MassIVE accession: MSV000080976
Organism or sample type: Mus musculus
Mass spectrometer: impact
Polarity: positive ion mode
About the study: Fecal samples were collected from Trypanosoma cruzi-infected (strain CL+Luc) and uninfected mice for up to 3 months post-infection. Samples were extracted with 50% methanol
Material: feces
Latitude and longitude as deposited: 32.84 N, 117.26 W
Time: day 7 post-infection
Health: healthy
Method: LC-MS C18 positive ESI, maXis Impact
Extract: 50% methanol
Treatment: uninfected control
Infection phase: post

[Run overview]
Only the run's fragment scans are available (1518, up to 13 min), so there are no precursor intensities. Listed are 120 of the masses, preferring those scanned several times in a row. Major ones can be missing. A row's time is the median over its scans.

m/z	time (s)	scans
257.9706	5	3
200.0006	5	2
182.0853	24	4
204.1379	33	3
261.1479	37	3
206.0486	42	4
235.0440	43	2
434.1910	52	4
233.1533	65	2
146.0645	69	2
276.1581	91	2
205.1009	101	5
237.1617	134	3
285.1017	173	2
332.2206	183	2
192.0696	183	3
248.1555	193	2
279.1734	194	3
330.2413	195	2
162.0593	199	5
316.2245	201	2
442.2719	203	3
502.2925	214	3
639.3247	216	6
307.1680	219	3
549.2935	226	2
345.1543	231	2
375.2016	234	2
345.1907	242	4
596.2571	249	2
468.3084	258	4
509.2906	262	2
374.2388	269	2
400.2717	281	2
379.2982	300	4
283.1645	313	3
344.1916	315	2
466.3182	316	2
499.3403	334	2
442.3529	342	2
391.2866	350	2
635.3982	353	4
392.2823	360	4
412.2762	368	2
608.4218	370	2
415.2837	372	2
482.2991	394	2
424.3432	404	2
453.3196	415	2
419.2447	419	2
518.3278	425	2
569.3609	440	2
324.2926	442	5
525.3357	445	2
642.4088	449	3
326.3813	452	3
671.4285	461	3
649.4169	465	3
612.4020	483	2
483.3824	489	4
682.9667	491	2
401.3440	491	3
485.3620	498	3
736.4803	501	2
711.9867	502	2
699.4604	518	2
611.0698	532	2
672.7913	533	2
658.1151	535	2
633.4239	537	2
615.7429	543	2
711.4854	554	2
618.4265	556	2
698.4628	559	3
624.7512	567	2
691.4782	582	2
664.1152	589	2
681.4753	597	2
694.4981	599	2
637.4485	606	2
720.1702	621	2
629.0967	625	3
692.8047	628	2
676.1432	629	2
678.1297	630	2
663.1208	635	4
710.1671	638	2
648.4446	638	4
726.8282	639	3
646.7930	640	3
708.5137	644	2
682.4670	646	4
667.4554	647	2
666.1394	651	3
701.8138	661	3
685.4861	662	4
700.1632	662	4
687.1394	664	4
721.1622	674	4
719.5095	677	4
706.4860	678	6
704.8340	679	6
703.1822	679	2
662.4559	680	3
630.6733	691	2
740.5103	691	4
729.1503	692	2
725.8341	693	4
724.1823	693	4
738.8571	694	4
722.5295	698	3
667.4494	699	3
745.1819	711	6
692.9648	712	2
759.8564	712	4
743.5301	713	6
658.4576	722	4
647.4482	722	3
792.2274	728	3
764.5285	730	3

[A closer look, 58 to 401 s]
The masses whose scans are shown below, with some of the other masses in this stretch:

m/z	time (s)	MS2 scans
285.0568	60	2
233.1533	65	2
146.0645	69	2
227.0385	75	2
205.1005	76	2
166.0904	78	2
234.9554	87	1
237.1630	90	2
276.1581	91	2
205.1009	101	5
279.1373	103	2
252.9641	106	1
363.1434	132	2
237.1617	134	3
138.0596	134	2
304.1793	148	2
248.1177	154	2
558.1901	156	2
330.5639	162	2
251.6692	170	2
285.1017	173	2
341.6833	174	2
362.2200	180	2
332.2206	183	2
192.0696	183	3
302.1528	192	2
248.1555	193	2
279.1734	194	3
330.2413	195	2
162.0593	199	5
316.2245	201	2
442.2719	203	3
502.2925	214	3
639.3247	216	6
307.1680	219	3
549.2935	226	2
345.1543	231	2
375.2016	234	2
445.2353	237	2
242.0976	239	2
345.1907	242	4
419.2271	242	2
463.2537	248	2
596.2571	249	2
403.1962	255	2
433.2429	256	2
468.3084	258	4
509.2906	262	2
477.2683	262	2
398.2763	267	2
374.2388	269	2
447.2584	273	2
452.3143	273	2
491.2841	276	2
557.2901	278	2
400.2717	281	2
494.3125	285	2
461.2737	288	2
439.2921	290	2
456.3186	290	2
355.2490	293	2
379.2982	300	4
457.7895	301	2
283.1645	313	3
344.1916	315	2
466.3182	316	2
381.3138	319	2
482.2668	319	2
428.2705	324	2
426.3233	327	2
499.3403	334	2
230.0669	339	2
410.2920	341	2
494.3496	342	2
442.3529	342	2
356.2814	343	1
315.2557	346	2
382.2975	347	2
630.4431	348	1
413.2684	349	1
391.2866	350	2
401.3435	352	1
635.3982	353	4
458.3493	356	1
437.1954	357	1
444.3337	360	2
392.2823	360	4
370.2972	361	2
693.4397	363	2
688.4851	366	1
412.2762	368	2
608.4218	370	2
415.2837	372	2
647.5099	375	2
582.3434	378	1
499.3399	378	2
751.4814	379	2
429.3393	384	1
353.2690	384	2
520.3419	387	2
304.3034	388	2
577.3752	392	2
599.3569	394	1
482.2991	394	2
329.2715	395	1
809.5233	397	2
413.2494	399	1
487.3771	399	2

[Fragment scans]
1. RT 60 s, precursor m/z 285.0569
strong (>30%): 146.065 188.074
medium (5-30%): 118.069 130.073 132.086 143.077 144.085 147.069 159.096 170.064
Ion formula C11H13N2O5S+; adduct and structure open. Much of the strong signal is not assigned to this ion.

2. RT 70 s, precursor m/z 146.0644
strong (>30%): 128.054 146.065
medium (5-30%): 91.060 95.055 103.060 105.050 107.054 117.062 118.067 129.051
C6H12NOS+; most likely C6H11NOS as [M+H]+. No structure assigned. A better scan would help confirm this. Confidence 0.82.
Peaks:
- m/z 107.054 C4H11OS+ loss of C2HN
- m/z 128.054 C6H10NS+ loss of H2O
- m/z 146.065 C6H12NOS+ precursor

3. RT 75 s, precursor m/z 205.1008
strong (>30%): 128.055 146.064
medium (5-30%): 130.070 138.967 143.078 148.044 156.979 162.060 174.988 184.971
Ranked ion formulas (unconfirmed): C8H17N2O2S+ 0.12.

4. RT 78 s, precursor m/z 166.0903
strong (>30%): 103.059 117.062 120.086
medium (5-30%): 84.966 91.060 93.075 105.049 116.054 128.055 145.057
Ranked ion formulas (unconfirmed): C6H16NO2S+ 0.43. Neutral losses: CH2O2 to 120.086.

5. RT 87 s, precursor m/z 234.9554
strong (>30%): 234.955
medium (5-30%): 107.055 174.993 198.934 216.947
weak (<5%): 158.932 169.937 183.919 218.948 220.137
Likely inorganic or metal-containing ion. Confidence 0.80.

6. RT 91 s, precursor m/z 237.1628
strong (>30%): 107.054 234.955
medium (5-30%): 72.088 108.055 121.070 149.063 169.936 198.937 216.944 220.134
Tentative composition C13H21N2O2+. This spectrum alone may not be enough to confirm it. Much of the strong signal is not assigned to this ion.

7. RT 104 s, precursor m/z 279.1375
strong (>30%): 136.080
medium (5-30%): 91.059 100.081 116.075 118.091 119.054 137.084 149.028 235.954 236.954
Tentative composition C14H19N2O4+. This spectrum alone may not be enough to confirm it. Much of the strong signal is not assigned to this ion.

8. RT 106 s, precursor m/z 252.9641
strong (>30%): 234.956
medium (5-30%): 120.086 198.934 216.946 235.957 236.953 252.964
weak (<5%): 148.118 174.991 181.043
Likely inorganic or metal-containing ion. Confidence 0.80.

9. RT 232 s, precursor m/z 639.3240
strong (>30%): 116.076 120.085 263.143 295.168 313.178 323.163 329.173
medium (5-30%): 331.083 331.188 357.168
C30H47N4O11+; most likely C30H46N4O11 as [M+H]+. No structure assigned. A better scan would help confirm this. Confidence 0.86.
Structure candidates for C30H46N4O11 [M+H]+, most likely first:
- CC(C)CC(NC(=O)C(NCC(=O)C(O)C(O)C(O)CO)C(C)O)C(=O)NC(Cc1ccccc1)C(=O)N1CCCC1C(=O)O (in silico) 0.06
- CCC(C)C(NC(=O)C(NCC(=O)C(O)C(O)C(O)CO)C(C)O)C(=O)NC(Cc1ccccc1)C(=O)N1CCCC1C(=O)O (in silico) 0.05
- other 0.89
Peaks:
- m/z 295.168 C15H23N2O4+
- m/z 313.178 C15H25N2O5+
- m/z 323.163 C16H23N2O5+
- m/z 329.173 C15H25N2O6+
- m/z 331.188 C15H27N2O6+
- m/z 357.168 C16H25N2O7+

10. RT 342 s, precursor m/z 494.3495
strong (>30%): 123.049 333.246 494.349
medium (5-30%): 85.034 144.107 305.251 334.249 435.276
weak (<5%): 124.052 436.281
Tentative composition C28H48NO6+. A better scan would help confirm this.

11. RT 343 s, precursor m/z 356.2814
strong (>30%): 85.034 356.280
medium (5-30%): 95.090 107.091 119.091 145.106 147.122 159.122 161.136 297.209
Tentative composition C20H38NO4+. Much of the strong signal is not assigned to this ion.

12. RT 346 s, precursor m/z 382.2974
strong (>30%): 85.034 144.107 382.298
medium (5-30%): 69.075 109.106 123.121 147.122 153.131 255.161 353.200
Tentative composition C22H40NO4+. A better scan would help confirm this. Much of the strong signal is not assigned to this ion.

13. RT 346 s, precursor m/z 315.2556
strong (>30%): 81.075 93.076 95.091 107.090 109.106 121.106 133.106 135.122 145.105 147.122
C18H35O4+; most likely C18H34O4 as [M+H]+. No structure assigned. Much of the strong signal is not assigned to this ion.

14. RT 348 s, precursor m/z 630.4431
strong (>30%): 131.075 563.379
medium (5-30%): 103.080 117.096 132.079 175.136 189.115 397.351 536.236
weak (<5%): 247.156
Ion formula C30H64NO12+; adduct and structure open. A better scan would help confirm this. Much of the strong signal is not assigned to this ion.

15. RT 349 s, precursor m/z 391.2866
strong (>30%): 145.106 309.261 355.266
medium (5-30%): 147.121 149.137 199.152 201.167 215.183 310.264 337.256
Ion formula C24H39O4+; adduct and structure open. A better scan would help confirm this. Much of the strong signal is not assigned to this ion.

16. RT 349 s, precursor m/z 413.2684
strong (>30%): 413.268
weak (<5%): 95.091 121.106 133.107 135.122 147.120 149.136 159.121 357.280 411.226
C24H38NaO4+; most likely C24H38O4 as [M+Na]+. No structure assigned.

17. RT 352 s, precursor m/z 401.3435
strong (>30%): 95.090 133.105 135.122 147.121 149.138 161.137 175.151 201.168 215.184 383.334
Ion formula C27H45O2+; adduct and structure open. Much of the strong signal is not assigned to this ion.

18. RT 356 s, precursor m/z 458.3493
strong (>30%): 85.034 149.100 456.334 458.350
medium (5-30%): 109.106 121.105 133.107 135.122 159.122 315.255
Tentative composition C25H48NO6+. Much of the strong signal is not assigned to this ion.

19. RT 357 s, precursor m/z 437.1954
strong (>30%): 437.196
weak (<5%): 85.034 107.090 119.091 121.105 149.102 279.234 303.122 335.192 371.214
Tentative composition C24H30NaO6+. This ion alone may not settle the call.

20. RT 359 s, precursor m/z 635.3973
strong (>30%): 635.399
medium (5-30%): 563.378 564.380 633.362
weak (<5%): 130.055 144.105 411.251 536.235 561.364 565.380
Tentative composition C30H60NaO12+. This ion alone may not settle the call.

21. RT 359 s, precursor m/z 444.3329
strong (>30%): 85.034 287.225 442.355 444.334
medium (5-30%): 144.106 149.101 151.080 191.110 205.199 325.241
Tentative composition C24H46NO6+. Much of the strong signal is not assigned to this ion.

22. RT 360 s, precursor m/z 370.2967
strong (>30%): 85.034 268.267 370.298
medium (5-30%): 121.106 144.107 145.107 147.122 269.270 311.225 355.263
Ion formula C21H40NO4+; adduct and structure open. Much of the strong signal is not assigned to this ion.

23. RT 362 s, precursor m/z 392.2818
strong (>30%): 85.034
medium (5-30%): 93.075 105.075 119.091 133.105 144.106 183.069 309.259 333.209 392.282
Tentative composition C21H39NNaO4+. This ion alone may not settle the call. Much of the strong signal is not assigned to this ion.

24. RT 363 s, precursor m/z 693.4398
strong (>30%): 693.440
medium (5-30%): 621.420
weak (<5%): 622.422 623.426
C33H66NaO13+; most likely C33H66O13 as [M+Na]+. No structure assigned. This ion alone may not settle the call. Confidence 0.78.

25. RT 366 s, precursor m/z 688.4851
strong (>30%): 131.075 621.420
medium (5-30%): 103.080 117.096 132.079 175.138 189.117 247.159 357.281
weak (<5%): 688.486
Comes out with scan 24, and together they fit one molecule, C33H66O13, as [M+Na]+ there and [M+NH4]+ here. That would make the ion C33H70NO13+.
Peaks:
- m/z 357.281 C24H37O2+
- m/z 621.420 C32H61O11+
- m/z 688.486 C33H70NO13+ precursor

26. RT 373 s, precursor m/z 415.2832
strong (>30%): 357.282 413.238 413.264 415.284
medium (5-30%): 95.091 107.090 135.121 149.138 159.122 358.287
Ion formula C24H40NaO4+; adduct and structure open. A better scan would help confirm this. Much of the strong signal is not assigned to this ion.

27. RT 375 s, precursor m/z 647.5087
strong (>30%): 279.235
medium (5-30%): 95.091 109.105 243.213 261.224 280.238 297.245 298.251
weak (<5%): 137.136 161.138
Tentative composition C36H71O9+. Confidence 0.57.
Peaks:
- m/z 243.213 C18H27+
- m/z 261.224 C18H29O+
- m/z 279.235 C18H31O2+
- m/z 297.245 C18H33O3+

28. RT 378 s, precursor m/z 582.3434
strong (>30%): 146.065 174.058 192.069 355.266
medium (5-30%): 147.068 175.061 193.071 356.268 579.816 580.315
Ion formula C34H48NO7+; adduct and structure open. A better scan would help confirm this.

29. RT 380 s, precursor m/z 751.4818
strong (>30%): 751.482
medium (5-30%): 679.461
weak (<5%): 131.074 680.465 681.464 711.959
Tentative composition C36H72NaO14+. This ion alone may not settle the call. Confidence 0.72.
Peaks:
- m/z 679.461 C33H68NaO12+ loss of C3H4O2
- m/z 751.482 C36H72NaO14+ precursor

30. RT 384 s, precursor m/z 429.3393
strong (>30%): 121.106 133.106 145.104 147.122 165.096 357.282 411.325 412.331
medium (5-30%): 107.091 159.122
Ion formula C28H45O3+; adduct and structure open. A better scan would help confirm this. Much of the strong signal is not assigned to this ion.

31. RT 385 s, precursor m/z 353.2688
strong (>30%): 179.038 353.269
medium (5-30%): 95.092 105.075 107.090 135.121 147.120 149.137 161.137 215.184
Tentative composition C21H37O4+. A better scan would help confirm this. Much of the strong signal is not assigned to this ion.

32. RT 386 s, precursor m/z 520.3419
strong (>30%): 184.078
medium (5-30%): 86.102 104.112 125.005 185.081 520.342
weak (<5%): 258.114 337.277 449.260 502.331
C26H51NO7P+; most likely C26H50NO7P as [M+H]+. No structure assigned. Confidence 0.98. Likely class: Glycerophospholipids.
Peaks:
- m/z 184.078 C12H10NO+
- m/z 520.342 C26H51NO7P+ precursor

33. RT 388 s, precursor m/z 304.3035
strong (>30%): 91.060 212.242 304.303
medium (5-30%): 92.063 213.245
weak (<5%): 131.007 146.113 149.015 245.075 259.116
Tentative composition C21H38N+. A better scan would help confirm this. Much of the strong signal is not assigned to this ion.

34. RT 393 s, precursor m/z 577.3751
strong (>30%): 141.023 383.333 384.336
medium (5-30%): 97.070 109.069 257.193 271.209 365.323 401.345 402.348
C33H53O8+; most likely C33H52O8 as [M+H]+. No structure assigned. Confidence 0.87. Likely class: Steroids and steroid derivatives.
Peaks:
- m/z 257.193 C18H25O+
- m/z 271.209 C19H27O+
- m/z 365.323 C27H41+
- m/z 383.333 C27H43O+
- m/z 401.345 C27H45O2+

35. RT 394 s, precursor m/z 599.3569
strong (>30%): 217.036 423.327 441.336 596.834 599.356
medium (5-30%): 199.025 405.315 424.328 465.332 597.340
Comes out with scan 34, and the two masses fit one molecule, C33H52O8, as [M+H]+ there and [M+Na]+ here. The ion is then C33H52NaO8+.
Peaks:
- m/z 199.025 C8H7O6+
- m/z 217.036 C8H9O7+
- m/z 423.327 C27H44NaO2+
- m/z 599.356 C33H52NaO8+ precursor

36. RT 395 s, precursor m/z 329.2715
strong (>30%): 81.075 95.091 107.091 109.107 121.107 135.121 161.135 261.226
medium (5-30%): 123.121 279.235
Ion formula C19H37O4+; adduct and structure open. Much of the strong signal is not assigned to this ion.

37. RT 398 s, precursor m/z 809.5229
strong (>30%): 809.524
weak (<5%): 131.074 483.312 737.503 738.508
Tentative composition C39H78NaO15+. This ion alone may not settle the call. Confidence 0.71.

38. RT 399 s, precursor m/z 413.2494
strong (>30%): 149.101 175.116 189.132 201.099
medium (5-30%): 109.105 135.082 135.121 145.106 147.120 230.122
Ranked ion formulas (unconfirmed): C21H37N2O4S+ 0.09. Fragments with one fitting formula: 135.082 C9H11O+.

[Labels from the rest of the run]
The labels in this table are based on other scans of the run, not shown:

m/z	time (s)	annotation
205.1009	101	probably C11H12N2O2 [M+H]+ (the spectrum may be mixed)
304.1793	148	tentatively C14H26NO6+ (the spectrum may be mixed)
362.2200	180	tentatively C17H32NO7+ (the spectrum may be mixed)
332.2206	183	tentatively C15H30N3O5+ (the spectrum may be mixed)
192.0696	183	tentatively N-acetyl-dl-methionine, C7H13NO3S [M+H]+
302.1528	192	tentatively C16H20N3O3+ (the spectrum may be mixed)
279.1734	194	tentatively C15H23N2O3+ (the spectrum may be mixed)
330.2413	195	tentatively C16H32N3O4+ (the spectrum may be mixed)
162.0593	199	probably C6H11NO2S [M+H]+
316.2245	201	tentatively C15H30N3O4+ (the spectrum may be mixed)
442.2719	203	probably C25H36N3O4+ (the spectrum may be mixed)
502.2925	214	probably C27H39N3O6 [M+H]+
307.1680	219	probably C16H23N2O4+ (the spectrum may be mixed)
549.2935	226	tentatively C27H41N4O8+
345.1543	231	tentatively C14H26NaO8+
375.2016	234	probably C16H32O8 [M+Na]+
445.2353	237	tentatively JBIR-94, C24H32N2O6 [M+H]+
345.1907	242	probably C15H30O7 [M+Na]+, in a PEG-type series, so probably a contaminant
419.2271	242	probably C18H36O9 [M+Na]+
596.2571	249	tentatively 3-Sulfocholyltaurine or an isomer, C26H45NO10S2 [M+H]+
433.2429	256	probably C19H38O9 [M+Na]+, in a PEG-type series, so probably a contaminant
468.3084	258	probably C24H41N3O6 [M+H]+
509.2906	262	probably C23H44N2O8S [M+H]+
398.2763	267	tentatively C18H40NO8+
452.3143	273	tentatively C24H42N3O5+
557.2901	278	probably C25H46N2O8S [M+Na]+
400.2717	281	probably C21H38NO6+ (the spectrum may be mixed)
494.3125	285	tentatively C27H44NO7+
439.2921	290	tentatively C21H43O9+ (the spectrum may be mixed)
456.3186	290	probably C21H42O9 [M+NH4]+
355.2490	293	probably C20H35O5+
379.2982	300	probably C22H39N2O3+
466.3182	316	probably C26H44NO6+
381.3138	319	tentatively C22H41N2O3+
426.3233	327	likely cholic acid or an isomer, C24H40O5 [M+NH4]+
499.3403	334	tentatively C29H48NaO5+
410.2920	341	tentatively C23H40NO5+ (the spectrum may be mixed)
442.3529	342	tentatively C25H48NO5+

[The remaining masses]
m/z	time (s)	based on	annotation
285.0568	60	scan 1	probably C11H13N2O5S+ (the spectrum may be mixed)
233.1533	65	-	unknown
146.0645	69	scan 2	probably C6H11NOS [M+H]+
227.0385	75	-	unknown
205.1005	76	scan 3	unknown
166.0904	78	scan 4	unknown
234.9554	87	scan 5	probably an inorganic or metal-containing ion
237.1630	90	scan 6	tentatively C13H21N2O2+ (the spectrum may be mixed)
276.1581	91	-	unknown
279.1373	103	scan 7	tentatively C14H19N2O4+ (the spectrum may be mixed)
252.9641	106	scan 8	probably an inorganic or metal-containing ion
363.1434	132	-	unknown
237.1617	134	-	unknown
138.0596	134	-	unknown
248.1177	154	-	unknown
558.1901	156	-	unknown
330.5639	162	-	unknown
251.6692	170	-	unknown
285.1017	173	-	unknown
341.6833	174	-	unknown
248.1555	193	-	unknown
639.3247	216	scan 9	probably C30H46N4O11 [M+H]+
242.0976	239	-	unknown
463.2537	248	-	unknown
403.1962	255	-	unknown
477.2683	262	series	probably a PEG-type polymer or detergent, in a series with steps of C2H4O
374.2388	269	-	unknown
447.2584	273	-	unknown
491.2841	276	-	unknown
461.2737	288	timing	probably [M+Na]+ of the molecule that gives 456.3186 (C21H42O9)
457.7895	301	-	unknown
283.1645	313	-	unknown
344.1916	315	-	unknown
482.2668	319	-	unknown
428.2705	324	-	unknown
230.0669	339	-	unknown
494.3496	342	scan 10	tentatively C28H48NO6+
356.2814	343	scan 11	tentatively C20H38NO4+ (the spectrum may be mixed)
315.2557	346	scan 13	probably C18H34O4 [M+H]+ (the spectrum may be mixed)
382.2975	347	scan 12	tentatively C22H40NO4+ (the spectrum may be mixed)
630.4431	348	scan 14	probably C30H64NO12+ (the spectrum may be mixed)
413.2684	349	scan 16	probably C24H38O4 [M+Na]+
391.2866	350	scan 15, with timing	probably [M+H]+ of the molecule that gives 413.2684 (C24H38O4)
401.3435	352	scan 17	probably C27H45O2+ (the spectrum may be mixed)
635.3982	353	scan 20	tentatively C30H60NaO12+
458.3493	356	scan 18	tentatively C25H48NO6+ (the spectrum may be mixed)
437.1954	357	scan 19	tentatively C24H30NaO6+
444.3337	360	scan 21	tentatively C24H46NO6+ (the spectrum may be mixed)
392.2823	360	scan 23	tentatively C21H39NNaO4+ (the spectrum may be mixed)
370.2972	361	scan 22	probably C21H40NO4+ (the spectrum may be mixed)
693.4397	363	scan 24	probably C33H66O13 [M+Na]+
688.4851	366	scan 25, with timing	probably [M+NH4]+ of the molecule that gives 693.4397 (C33H66O13)
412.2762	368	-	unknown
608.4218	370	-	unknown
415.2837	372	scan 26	probably C24H40NaO4+ (the spectrum may be mixed)
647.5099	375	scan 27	tentatively C36H71O9+
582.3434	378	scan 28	probably C34H48NO7+
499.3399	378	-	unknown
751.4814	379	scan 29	tentatively C36H72NaO14+
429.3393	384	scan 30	probably C28H45O3+ (the spectrum may be mixed)
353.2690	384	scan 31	tentatively C21H37O4+ (the spectrum may be mixed)
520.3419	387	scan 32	probably C26H50NO7P [M+H]+
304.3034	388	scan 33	tentatively C21H38N+ (the spectrum may be mixed)
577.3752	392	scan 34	probably C33H52O8 [M+H]+
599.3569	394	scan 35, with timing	probably [M+Na]+ of the molecule that gives 577.3752 (C33H52O8)
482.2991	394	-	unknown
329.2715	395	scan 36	probably C19H37O4+ (the spectrum may be mixed)
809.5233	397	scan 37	tentatively C39H78NaO15+
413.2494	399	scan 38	unknown
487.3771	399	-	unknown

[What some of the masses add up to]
- At 290 s, 2 masses probably come from one molecule, C21H42O9: 456.3186 [M+NH4]+ and 461.2737 [M+Na]+.
- At 349 s, 2 masses probably come from one molecule, C24H38O4: 413.2684 [M+Na]+ and 391.2866 [M+H]+.
- At 363 s, 2 masses probably come from one molecule, C33H66O13: 693.4397 [M+Na]+ and 688.4851 [M+NH4]+.
- At 392 s, 2 masses probably come from one molecule, C33H52O8: 577.3752 [M+H]+ and 599.3569 [M+Na]+.